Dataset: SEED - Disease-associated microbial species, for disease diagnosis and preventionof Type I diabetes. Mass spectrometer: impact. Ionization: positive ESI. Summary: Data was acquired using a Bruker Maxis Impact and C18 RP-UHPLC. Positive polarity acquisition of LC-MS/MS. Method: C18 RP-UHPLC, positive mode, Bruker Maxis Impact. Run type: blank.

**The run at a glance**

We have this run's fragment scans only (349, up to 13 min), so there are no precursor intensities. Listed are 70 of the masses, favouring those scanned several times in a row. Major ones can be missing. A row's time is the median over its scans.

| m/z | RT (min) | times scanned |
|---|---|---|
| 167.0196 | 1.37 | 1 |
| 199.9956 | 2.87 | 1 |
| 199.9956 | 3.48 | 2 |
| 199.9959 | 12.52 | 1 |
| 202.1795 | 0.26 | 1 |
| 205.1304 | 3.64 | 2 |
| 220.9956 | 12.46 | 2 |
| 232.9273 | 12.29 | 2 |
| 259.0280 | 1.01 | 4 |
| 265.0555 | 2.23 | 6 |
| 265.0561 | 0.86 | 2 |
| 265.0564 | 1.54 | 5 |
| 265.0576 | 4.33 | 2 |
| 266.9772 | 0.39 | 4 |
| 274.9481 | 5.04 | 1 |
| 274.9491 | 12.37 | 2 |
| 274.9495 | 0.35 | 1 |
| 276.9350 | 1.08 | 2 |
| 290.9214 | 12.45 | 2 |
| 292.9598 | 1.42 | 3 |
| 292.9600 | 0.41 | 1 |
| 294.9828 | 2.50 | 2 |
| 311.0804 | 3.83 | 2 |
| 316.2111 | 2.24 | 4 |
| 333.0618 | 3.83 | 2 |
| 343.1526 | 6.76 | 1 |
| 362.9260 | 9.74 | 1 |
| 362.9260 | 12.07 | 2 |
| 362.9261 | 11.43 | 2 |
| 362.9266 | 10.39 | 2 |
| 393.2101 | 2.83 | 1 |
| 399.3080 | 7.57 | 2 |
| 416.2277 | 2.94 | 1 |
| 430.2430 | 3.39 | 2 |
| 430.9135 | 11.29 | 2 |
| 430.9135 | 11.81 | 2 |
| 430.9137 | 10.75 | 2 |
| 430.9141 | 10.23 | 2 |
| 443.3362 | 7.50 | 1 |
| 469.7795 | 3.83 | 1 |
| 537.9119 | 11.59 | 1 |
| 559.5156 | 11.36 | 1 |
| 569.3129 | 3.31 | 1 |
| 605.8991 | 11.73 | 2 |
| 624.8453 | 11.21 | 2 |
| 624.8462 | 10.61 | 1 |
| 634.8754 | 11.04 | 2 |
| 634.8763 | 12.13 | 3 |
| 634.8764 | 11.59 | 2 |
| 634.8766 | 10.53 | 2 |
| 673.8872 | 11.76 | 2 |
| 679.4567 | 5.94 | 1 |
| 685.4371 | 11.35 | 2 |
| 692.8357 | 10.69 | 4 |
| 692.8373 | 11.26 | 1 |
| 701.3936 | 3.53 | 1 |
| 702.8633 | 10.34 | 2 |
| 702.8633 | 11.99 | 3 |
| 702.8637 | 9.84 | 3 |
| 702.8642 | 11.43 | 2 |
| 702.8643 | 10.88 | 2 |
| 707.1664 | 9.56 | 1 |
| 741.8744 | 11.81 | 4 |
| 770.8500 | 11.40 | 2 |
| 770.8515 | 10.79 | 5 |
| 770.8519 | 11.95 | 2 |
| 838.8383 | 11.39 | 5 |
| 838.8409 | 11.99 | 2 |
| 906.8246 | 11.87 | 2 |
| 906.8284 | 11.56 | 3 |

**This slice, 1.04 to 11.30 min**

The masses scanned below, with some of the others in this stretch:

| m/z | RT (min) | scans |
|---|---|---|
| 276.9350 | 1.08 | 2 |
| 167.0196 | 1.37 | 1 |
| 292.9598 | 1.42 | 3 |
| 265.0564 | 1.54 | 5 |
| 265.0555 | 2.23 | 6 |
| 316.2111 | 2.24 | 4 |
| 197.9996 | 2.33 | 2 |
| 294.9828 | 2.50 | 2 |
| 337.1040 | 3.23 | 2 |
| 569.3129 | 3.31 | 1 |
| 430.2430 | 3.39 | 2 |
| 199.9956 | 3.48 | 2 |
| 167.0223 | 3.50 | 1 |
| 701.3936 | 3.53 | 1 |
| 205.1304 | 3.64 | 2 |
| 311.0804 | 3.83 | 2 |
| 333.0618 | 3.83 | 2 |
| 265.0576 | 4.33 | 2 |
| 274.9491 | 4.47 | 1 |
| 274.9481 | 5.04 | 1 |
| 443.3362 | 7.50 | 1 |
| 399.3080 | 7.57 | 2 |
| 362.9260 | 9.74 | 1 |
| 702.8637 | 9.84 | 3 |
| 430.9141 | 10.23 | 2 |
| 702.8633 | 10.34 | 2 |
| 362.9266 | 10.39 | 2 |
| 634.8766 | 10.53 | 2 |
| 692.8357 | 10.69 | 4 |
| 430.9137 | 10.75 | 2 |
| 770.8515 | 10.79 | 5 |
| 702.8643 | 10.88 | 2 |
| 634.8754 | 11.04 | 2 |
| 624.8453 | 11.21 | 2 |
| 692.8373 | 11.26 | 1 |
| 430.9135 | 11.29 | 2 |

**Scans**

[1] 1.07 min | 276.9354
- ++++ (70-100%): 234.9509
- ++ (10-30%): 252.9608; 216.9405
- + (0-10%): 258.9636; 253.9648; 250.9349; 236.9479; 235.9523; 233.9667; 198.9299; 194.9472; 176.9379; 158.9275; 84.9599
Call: Likely inorganic or metal-containing ion.

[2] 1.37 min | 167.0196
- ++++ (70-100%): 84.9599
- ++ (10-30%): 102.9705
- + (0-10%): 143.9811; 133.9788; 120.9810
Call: Likely inorganic or metal-containing ion.

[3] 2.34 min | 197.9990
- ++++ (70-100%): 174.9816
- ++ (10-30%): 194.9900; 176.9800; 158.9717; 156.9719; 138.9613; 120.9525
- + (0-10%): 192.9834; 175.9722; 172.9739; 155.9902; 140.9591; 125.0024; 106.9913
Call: Likely inorganic or metal-containing ion.

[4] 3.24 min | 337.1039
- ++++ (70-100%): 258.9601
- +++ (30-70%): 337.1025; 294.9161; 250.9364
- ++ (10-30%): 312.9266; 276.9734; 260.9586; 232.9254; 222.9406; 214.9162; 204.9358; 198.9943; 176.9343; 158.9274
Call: Ion formula probably C18H18NaO5+. Another ion of the same compound would help confirm this. Some main peaks are unassigned, so the spectrum may be mixed.

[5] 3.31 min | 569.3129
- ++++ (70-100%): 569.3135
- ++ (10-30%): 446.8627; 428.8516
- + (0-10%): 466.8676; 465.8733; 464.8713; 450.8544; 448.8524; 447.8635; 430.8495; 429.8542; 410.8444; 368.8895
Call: Ion formula probably C24H50NaO13+. Another ion of the same compound would help confirm this.

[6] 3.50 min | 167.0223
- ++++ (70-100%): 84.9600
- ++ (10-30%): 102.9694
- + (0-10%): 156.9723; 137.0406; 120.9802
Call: Likely inorganic or metal-containing ion.

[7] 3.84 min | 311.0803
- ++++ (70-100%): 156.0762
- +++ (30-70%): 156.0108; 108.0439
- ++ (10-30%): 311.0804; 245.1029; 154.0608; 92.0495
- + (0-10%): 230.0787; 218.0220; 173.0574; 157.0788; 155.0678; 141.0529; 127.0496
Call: [M+H]+ of C12H14N4O4S, probably Sulfadimethoxine, COc1cc(NS(=O)(=O)c2ccc(N)cc2)nc(OC)n1.
Ranked candidates for C12H14N4O4S [M+H]+:
Sulfadimethoxine, COc1cc(NS(=O)(=O)c2ccc(N)cc2)nc(OC)n1, p=79%
sulphamoprine, COc1cc(OC)nc(NS(=O)(=O)c2ccc(N)cc2)n1, p=9%
Sulfadoxine, COc1ncnc(NS(=O)(=O)c2ccc(N)cc2)c1OC, p=5%
not listed, p=7%
Annotated peaks:
92.0495 = C6H6N+
108.0439 = C6H6NO+
154.0608 = C6H8N3O2+ (loss of C6H7NO2S)
156.0108 = C6H6NO2S+ (loss of C6H9N3O2)
156.0762 = C6H10N3O2+ (loss of C6H5NO2S)
173.0574 = C6H9N2O4+ (loss of C6H6N2S)
245.1029 = C12H13N4O2+ (loss of H2O2S)
311.0804 = C12H15N4O4S+ (precursor)

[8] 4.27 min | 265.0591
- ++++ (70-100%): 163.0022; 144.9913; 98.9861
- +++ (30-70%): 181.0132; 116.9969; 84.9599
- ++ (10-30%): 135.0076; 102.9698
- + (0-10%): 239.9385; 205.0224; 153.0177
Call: Probably not a sample metabolite as such: calcium adduct ion, CaC6H18O7Na+.

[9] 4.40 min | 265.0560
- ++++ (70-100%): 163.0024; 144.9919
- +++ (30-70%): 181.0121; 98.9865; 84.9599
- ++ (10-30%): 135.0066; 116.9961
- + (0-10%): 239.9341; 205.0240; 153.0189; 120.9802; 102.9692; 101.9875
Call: Probably not a sample metabolite as such: calcium adduct ion, CaC6H18O7Na+.

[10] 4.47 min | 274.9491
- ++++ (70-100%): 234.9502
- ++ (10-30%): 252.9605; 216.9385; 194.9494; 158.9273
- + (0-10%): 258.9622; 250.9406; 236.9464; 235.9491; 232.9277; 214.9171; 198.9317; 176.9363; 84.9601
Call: Likely inorganic or metal-containing ion.

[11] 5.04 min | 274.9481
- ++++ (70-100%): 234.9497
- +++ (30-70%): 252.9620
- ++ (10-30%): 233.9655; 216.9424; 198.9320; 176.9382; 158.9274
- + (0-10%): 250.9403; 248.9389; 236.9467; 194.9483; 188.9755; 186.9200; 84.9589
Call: Likely inorganic or metal-containing ion.

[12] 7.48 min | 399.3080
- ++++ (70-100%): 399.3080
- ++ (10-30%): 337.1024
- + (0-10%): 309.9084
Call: Composition C21H44NaO5+; not identified further. Another ion of the same compound would help confirm this.

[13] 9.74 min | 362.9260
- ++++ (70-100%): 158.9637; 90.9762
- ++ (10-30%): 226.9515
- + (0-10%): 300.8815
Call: Likely salt cluster ion.

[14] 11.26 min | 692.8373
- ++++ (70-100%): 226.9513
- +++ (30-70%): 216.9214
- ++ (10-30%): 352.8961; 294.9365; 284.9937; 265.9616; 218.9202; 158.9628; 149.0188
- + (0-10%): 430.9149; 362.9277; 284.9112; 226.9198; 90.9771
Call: Likely inorganic or metal-containing ion.

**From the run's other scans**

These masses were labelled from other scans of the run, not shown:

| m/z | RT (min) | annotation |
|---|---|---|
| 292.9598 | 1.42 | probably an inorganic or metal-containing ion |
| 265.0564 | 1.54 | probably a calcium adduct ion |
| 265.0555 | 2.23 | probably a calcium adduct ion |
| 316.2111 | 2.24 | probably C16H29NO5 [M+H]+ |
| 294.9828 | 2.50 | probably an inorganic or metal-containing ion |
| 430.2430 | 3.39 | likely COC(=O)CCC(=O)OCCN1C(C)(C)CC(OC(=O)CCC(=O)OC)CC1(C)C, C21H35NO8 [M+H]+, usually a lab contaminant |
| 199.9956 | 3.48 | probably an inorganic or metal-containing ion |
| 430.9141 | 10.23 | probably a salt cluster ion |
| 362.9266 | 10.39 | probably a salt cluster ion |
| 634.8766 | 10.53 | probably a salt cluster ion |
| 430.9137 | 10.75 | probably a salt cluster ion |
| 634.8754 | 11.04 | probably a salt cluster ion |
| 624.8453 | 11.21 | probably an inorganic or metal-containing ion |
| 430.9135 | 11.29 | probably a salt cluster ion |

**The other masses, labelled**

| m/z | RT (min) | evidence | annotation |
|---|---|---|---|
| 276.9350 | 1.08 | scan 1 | probably an inorganic or metal-containing ion |
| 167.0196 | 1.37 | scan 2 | probably an inorganic or metal-containing ion |
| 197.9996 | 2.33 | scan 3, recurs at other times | probably an inorganic or metal-containing ion (perhaps background, or a peak's tail) |
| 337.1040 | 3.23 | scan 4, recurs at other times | tentatively C18H18NaO5+ (the spectrum may be mixed) (perhaps background, or a peak's tail) |
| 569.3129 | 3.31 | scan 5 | tentatively C24H50NaO13+ |
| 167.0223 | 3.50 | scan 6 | probably an inorganic or metal-containing ion |
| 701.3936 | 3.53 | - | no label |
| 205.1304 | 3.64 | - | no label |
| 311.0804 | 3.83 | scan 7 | likely Sulfadimethoxine, C12H14N4O4S [M+H]+, often an added standard |
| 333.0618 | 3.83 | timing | probably [M+Na]+ of the molecule that gives 311.0804 (likely Sulfadimethoxine), often an added standard |
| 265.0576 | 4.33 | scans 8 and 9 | probably a calcium adduct ion |
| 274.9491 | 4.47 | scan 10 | probably an inorganic or metal-containing ion |
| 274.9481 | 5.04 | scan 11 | probably an inorganic or metal-containing ion |
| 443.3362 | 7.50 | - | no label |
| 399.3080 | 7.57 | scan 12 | probably C21H44NaO5+ |
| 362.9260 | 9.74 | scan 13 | probably a salt cluster ion |
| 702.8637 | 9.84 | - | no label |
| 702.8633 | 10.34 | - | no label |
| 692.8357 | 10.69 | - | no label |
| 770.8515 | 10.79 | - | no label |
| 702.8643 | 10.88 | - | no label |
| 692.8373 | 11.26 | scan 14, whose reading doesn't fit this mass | no label |

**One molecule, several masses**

- At 3.83 min, 2 masses probably come from one molecule, likely Sulfadimethoxine (C12H14N4O4S), often an added standard: 311.0804 [M+H]+ and 333.0618 [M+Na]+.